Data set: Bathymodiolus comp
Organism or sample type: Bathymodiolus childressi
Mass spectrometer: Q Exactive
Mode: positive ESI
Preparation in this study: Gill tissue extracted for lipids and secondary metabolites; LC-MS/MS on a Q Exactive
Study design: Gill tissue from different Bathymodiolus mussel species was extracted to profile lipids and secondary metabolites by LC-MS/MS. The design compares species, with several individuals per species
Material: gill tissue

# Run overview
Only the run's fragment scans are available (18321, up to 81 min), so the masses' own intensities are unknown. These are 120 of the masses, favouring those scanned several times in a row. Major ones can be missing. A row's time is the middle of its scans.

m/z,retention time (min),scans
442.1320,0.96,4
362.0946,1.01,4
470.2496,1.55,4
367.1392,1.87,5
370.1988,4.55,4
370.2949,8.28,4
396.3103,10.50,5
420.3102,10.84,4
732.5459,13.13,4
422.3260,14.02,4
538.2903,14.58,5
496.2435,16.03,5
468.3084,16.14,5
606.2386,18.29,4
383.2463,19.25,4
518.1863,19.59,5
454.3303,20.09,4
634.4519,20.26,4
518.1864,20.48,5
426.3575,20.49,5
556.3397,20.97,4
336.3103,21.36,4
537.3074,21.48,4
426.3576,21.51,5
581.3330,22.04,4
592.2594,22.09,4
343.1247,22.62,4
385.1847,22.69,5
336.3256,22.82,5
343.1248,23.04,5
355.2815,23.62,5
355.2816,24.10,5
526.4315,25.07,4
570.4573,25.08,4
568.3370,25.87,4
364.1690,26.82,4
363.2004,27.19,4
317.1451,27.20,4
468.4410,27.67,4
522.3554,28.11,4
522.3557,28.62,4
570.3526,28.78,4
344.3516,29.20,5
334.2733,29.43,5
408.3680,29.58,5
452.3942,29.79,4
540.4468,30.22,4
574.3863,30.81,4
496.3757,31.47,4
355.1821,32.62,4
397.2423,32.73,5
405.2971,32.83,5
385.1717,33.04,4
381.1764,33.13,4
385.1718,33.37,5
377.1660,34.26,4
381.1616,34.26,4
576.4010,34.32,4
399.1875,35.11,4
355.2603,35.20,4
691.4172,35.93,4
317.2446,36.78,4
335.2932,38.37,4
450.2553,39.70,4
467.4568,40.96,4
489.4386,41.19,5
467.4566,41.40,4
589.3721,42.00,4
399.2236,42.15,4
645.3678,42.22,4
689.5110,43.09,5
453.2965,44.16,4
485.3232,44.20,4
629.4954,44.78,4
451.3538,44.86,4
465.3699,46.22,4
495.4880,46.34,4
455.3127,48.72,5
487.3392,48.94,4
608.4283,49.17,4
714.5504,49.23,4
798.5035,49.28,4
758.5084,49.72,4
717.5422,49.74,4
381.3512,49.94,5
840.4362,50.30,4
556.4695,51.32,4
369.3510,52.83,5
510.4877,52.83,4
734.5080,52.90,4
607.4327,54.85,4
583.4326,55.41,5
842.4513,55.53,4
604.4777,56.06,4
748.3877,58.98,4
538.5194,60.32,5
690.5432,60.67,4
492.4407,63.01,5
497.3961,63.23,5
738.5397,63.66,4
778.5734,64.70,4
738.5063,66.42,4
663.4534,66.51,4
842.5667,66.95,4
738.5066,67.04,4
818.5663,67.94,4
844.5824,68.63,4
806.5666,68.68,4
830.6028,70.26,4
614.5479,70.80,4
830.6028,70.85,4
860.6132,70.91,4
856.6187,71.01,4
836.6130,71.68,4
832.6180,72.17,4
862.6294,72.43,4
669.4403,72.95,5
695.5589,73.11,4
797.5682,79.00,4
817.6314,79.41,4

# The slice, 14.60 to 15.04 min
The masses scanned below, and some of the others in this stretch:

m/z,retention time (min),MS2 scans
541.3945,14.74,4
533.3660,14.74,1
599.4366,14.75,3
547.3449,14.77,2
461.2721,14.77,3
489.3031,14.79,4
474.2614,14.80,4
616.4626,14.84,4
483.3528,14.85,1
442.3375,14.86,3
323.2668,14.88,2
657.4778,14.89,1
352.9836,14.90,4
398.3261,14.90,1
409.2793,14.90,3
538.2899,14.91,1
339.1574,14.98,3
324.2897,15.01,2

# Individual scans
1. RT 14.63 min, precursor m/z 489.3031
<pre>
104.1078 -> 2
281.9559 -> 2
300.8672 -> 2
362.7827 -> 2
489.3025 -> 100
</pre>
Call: The ion is C23H46NaO9+. This ion alone may not settle the call.

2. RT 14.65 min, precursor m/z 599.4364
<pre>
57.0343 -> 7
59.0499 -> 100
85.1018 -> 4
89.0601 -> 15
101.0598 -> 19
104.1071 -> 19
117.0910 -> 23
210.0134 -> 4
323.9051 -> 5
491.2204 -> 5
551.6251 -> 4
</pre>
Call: Tentatively CC(O)COC(C)COC(C)COC(C)COC(C)COCC(C)OCC(C)OCC(C)OCC(C)OCC(C)O or a related isomer (C30H62O11, [M+H]+). Confidence 0.52. Likely class: Organooxygen compounds.
Fragment ions: 117.0910 = C6H13O2+; 101.0598 = C5H9O2+; 89.0601 = C4H9O2+; 85.1018 = C6H13+; 59.0499 = C3H7O+; 57.0343 = C3H5O+

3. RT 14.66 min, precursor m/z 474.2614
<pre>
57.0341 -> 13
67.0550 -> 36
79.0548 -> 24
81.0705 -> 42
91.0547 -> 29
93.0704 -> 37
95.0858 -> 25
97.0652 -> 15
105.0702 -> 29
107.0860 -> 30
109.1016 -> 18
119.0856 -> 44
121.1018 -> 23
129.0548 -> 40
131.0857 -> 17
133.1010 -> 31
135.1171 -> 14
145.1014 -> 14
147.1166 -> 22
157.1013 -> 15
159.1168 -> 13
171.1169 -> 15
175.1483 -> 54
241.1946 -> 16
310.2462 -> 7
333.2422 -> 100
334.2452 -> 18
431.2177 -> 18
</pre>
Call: The ion is C23H41NO7P+. Confidence 0.91. Likely class: Glycerophospholipids.
Fragment ions: 333.2422 = C21H33O3+; 175.1483 = C13H19+; 171.1169 = C13H15+; 159.1168 = C12H15+; 157.1013 = C12H13+; 147.1166 = C11H15+; 145.1014 = C11H13+; 135.1171 = C10H15+; 133.1010 = C10H13+; 131.0857 = C10H11+; 129.0548 = C6H9O3+; 121.1018 = C9H13+; 119.0856 = C9H11+; 109.1016 = C8H13+; 107.0860 = C8H11+; 105.0702 = C8H9+; 97.0652 = C6H9O+; 95.0858 = C7H11+; 93.0704 = C7H9+; 91.0547 = C7H7+; 81.0705 = C6H9+; 79.0548 = C6H7+; 67.0550 = C5H7+; 57.0341 = C3H5O+

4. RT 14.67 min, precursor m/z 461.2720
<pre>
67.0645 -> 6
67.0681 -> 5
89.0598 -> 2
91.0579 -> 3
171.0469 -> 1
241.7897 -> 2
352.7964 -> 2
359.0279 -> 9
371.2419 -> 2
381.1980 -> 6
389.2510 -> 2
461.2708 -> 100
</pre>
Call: Tentative composition C21H42NaO9+. The call may need more than this one scan.

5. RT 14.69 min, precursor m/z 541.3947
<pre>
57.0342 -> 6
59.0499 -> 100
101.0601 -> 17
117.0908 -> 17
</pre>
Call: Likely PPG (9), CC(O)COC(C)COC(C)COC(C)COC(C)COC(C)COC(C)COC(C)COC(C)CO (C27H56O10, [M+H]+). Confidence 0.71. Likely class: Organooxygen compounds.
Chance of each structure for C27H56O10 [M+H]+: PPG (9), CC(O)COC(C)COC(C)COC(C)COC(C)COC(C)COC(C)COC(C)COC(C)CO (71%); not listed (29%)
Fragment ions: 117.0908 = C6H13O2+; 101.0601 = C5H9O2+; 59.0499 = C3H7O+; 57.0342 = C3H5O+

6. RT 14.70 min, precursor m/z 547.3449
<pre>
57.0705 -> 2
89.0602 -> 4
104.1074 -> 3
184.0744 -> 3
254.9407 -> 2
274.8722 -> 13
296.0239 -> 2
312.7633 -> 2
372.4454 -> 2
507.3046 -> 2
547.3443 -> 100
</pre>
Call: Tentative composition C26H52NaO10+. This ion alone may not settle the call.

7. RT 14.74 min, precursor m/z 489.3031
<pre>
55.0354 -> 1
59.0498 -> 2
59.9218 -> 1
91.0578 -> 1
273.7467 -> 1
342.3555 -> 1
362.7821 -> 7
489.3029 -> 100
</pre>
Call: The ion is C23H46NaO9+. This ion alone may not settle the call.

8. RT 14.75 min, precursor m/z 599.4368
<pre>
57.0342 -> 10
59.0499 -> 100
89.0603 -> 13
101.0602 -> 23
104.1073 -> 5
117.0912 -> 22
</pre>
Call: Tentatively CC(O)COC(C)COC(C)COC(C)COC(C)COCC(C)OCC(C)OCC(C)OCC(C)OCC(C)O or a related isomer (C30H62O11, [M+H]+). Confidence 0.52. Likely class: Organooxygen compounds.
Fragment ions: 117.0912 = C6H13O2+; 101.0602 = C5H9O2+; 89.0603 = C4H9O2+; 59.0499 = C3H7O+; 57.0342 = C3H5O+

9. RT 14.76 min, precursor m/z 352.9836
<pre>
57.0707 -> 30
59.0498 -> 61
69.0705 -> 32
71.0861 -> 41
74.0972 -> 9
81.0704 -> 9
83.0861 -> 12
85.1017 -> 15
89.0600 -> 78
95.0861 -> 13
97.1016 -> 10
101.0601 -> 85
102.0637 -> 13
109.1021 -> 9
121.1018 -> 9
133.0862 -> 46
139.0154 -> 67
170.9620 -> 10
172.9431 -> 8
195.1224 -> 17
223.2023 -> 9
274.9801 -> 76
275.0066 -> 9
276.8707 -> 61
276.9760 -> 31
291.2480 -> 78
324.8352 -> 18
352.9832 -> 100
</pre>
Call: Fragments with one fitting formula: 133.0862 C6H13O3+, 121.1018 C9H13+, 109.1021 C8H13+, 101.0601 C5H9O2+, 97.1016 C7H13+, 95.0861 C7H11+, 89.0600 C4H9O2+, 85.1017 C6H13+, 83.0861 C6H11+, 81.0704 C6H9+, 74.0972 C4H12N+, 71.0861 C5H11+, 69.0705 C5H9+, 59.0498 C3H7O+.

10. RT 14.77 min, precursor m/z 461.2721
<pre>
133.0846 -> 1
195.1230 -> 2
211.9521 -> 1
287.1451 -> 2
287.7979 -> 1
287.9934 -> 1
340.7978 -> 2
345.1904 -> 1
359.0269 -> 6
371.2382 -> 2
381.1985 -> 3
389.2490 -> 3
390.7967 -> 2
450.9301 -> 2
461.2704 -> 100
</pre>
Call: Reads as siloxane background ion. This scan alone may not settle the call. Confidence 0.93.

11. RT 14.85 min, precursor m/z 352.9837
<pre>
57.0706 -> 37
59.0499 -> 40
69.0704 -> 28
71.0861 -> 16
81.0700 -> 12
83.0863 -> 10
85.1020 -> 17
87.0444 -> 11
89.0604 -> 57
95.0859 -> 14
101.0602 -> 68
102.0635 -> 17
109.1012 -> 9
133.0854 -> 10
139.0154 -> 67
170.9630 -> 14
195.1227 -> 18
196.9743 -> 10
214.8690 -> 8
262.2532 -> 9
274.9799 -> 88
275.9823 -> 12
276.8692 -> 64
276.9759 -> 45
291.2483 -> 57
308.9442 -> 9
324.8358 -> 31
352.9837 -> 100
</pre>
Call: Fragments with one fitting formula: 109.1012 C8H13+, 101.0602 C5H9O2+, 95.0859 C7H11+, 89.0604 C4H9O2+, 87.0444 C4H7O2+, 83.0863 C6H11+, 81.0700 C6H9+, 71.0861 C5H11+, 69.0704 C5H9+, 59.0499 C3H7O+, 57.0706 C4H9+.

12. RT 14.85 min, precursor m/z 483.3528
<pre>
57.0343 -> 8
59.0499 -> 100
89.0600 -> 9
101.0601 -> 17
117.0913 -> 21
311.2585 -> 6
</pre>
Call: Tentatively PPG (8), CC(O)COC(C)COC(C)COC(C)COC(C)COC(C)COC(C)COC(C)CO (C24H50O9, [M+H]+). Confidence 0.58. Likely class: Organooxygen compounds.
Chance of each structure for C24H50O9 [M+H]+: PPG (8), CC(O)COC(C)COC(C)COC(C)COC(C)COC(C)COC(C)COC(C)CO (58%); not listed (42%)
Fragment ions: 117.0913 = C6H13O2+; 101.0601 = C5H9O2+; 89.0600 = C4H9O2+; 59.0499 = C3H7O+; 57.0343 = C3H5O+

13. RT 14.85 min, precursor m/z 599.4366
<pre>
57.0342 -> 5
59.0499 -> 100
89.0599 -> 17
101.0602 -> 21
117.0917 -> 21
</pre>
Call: Tentatively CC(O)COC(C)COC(C)COC(C)COC(C)COCC(C)OCC(C)OCC(C)OCC(C)OCC(C)O or a related isomer (C30H62O11, [M+H]+). Confidence 0.52. Likely class: Organooxygen compounds.
Fragment ions: 117.0917 = C6H13O2+; 101.0602 = C5H9O2+; 89.0599 = C4H9O2+; 59.0499 = C3H7O+; 57.0342 = C3H5O+

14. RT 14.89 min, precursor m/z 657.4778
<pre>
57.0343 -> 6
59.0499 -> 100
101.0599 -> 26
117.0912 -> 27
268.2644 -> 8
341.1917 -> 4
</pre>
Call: C33H68O12, seen as [M+H]+; assigned to PPG (11), CC(O)COC(C)COC(C)COC(C)COC(C)COC(C)COC(C)COC(C)COC(C)COC(C)COC(C)CO. Confidence 0.90. Likely class: Organooxygen compounds.
Chance of each structure for C33H68O12 [M+H]+: PPG (11), CC(O)COC(C)COC(C)COC(C)COC(C)COC(C)COC(C)COC(C)COC(C)COC(C)COC(C)CO (90%); not listed (10%)
Fragment ions: 117.0912 = C6H13O2+; 101.0599 = C5H9O2+; 59.0499 = C3H7O+; 57.0343 = C3H5O+

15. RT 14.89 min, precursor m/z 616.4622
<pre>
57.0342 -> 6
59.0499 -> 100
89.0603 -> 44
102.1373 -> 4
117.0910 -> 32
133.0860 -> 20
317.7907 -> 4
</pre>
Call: [M+NH4]+ of C30H62O11: PPG (10), CC(O)COC(C)COC(C)COC(C)COC(C)COC(C)COC(C)COC(C)COC(C)COC(C)CO, or an isomer much like it. Confidence 0.96. Likely class: Organooxygen compounds.
Chance of each structure for C30H62O11 [M+NH4]+: PPG (10), CC(O)COC(C)COC(C)COC(C)COC(C)COC(C)COC(C)COC(C)COC(C)COC(C)CO (34%); not listed (66%)
Fragment ions: 133.0860 = C6H13O3+; 117.0910 = C6H13O2+; 89.0603 = C4H9O2+; 59.0499 = C3H7O+; 57.0342 = C3H5O+

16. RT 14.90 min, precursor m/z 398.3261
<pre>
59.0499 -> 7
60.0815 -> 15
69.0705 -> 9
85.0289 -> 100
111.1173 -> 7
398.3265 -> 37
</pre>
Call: [M+H]+ of CAR 16:1, C23H43NO4 (rule-based lipid annotation). The chain is known only by its carbons and double bonds.
Fragment ions: 398.3265 = C23H44NO4+ (precursor); 111.1173 = C8H15+; 85.0289 = C4H5O2+; 69.0705 = C5H9+; 60.0815 = C3H10N+; 59.0499 = C3H7O+

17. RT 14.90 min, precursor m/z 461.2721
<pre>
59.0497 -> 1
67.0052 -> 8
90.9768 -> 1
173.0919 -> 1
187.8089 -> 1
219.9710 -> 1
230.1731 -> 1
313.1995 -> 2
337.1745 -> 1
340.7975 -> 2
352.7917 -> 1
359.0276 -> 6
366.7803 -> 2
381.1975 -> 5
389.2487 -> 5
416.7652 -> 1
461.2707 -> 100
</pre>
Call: Reads as siloxane background ion. This scan alone may not settle the call. Confidence 0.93.

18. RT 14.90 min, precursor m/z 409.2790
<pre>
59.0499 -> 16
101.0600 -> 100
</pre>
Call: The ion is C20H41O8+. Confidence 0.92.
Chance of each structure for C20H40O8 [M+H]+: CC(=O)OCC(C)OCC(C)OCC(C)OCC(C)OCC(C)OCC(C)O (in silico) (11%); CC(=O)OC(C)COC(C)COC(C)COC(C)COC(C)COC(C)CO (in silico) (8%); not listed (81%)
Fragment ions: 101.0600 = C5H9O2+; 59.0499 = C3H7O+

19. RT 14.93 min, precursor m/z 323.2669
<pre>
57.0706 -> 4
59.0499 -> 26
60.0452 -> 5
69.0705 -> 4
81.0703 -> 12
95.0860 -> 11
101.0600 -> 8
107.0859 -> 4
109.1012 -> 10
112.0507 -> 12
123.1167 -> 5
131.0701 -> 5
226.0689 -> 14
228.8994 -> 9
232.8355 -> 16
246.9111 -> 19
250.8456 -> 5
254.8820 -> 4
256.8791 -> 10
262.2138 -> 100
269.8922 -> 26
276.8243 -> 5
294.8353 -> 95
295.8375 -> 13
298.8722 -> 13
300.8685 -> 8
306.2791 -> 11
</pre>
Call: Fragments with one fitting formula: 112.0507 C4H6N3O+, 109.1012 C8H13+, 101.0600 C5H9O2+, 95.0860 C7H11+, 81.0703 C6H9+.

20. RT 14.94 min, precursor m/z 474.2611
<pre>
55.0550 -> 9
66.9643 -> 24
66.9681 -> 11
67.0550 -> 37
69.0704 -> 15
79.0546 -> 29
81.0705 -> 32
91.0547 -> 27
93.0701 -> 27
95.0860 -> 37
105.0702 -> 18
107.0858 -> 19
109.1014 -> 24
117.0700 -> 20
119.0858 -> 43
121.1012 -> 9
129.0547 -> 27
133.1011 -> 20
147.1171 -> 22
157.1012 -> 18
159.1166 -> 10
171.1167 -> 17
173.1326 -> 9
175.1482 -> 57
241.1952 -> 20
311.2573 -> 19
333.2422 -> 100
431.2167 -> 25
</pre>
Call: [M+H]+ of LPE 18:4, C23H40NO7P (rule-based lipid annotation). The chain is known only by its carbons and double bonds.
Fragment ions: 333.2422 = C21H33O3+; 241.1952 = C18H25+; 175.1482 = C13H19+; 173.1326 = C13H17+; 171.1167 = C13H15+; 159.1166 = C12H15+; 157.1012 = C12H13+; 147.1171 = C11H15+; 133.1011 = C10H13+; 129.0547 = C6H9O3+; 121.1012 = C9H13+; 119.0858 = C9H11+; 117.0700 = C9H9+; 109.1014 = C8H13+; 107.0858 = C8H11+; 105.0702 = C8H9+; 95.0860 = C7H11+; 93.0701 = C7H9+; 91.0547 = C7H7+; 81.0705 = C6H9+; 79.0546 = C6H7+; 69.0704 = C5H9+; 67.0550 = C5H7+; 55.0550 = C4H7+

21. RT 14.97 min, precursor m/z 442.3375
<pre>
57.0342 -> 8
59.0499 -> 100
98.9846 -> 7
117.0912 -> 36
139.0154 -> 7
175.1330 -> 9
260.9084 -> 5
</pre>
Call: [M+NH4]+ of C21H44O8: PPG (7), CC(O)COC(C)COC(C)COC(C)COC(C)COC(C)COC(C)CO, or an isomer much like it. Confidence 0.92. Likely class: Organooxygen compounds.
Chance of each structure for C21H44O8 [M+NH4]+: PPG (7), CC(O)COC(C)COC(C)COC(C)COC(C)COC(C)COC(C)CO (34%); CC(O)COCC(C)OCC(C)OCC(C)OCC(C)OCC(C)OCC(C)O (6%); not listed (60%)
Fragment ions: 175.1330 = C9H19O3+; 117.0912 = C6H13O2+; 59.0499 = C3H7O+; 57.0342 = C3H5O+

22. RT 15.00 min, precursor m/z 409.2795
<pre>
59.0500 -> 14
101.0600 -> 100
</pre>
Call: C20H41O8+; most likely C20H40O8 as [M+H]+. No structure assigned. Confidence 0.73.
Chance of each structure for C20H40O8 [M+H]+: CC(=O)OCC(C)OCC(C)OCC(C)OCC(C)OCC(C)OCC(C)O (in silico) (5%); CC(=O)OC(C)COC(C)COC(C)COC(C)COC(C)COC(C)CO (in silico) (5%); not listed (90%)
Fragment ions: 101.0600 = C5H9O2+; 59.0500 = C3H7O+

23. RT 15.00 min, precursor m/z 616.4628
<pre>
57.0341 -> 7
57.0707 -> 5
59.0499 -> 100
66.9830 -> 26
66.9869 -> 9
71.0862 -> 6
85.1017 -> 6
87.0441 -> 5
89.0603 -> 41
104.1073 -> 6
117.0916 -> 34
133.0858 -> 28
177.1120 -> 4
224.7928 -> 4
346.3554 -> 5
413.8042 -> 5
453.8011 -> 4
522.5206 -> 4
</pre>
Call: [M+NH4]+ of C30H62O11: PPG (10), CC(O)COC(C)COC(C)COC(C)COC(C)COC(C)COC(C)COC(C)COC(C)COC(C)CO, or an isomer much like it. Confidence 0.93. Likely class: Organooxygen compounds.
Chance of each structure for C30H62O11 [M+NH4]+: PPG (10), CC(O)COC(C)COC(C)COC(C)COC(C)COC(C)COC(C)COC(C)COC(C)COC(C)CO (33%); not listed (67%)
Fragment ions: 177.1120 = C8H17O4+; 133.0858 = C6H13O3+; 117.0916 = C6H13O2+; 89.0603 = C4H9O2+; 87.0441 = C4H7O2+; 85.1017 = C6H13+; 71.0862 = C5H11+; 59.0499 = C3H7O+; 57.0707 = C4H9+; 57.0341 = C3H5O+

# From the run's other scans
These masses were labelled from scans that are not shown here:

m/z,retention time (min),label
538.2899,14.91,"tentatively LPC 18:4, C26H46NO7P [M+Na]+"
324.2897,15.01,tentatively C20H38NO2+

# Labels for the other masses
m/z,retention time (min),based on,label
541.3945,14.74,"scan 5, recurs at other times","likely PPG (9), C27H56O10 [M+H]+, usually a lab contaminant (perhaps background, or a peak's tail)"
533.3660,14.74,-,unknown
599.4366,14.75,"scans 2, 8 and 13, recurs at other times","tentatively CC(O)COC(C)COC(C)COC(C)COC(C)COCC(C)OCC(C)OCC(C)OCC(C)OCC(C)O or an isomer, C30H62O11 [M+H]+, usually a lab contaminant (perhaps background, or a peak's tail)"
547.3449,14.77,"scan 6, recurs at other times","tentatively C26H52NaO10+ (perhaps background, or a peak's tail)"
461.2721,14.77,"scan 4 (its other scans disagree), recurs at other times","tentatively C21H42NaO9+ (perhaps background, or a peak's tail)"
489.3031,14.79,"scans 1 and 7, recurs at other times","probably C23H46NaO9+ (perhaps background, or a peak's tail)"
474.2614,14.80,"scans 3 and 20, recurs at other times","LPE 18:4, C23H40NO7P [M+H]+ (perhaps background, or a peak's tail)"
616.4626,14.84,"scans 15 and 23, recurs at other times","PPG (10) or an isomer, C30H62O11 [M+NH4]+, usually a lab contaminant (perhaps background, or a peak's tail)"
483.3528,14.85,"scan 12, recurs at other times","tentatively PPG (8), C24H50O9 [M+H]+, usually a lab contaminant (perhaps background, or a peak's tail)"
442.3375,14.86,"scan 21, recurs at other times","PPG (7) or an isomer, C21H44O8 [M+NH4]+, usually a lab contaminant (perhaps background, or a peak's tail)"
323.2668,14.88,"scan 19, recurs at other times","unknown (perhaps background, or a peak's tail)"
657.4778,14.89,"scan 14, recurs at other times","PPG (11), C33H68O12 [M+H]+, usually a lab contaminant (perhaps background, or a peak's tail)"
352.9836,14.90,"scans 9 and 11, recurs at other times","unknown (perhaps background, or a peak's tail)"
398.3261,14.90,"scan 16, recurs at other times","CAR 16:1, C23H43NO4 [M+H]+ (perhaps background, or a peak's tail)"
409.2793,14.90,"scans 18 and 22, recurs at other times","probably C20H40O8 [M+H]+ (perhaps background, or a peak's tail)"
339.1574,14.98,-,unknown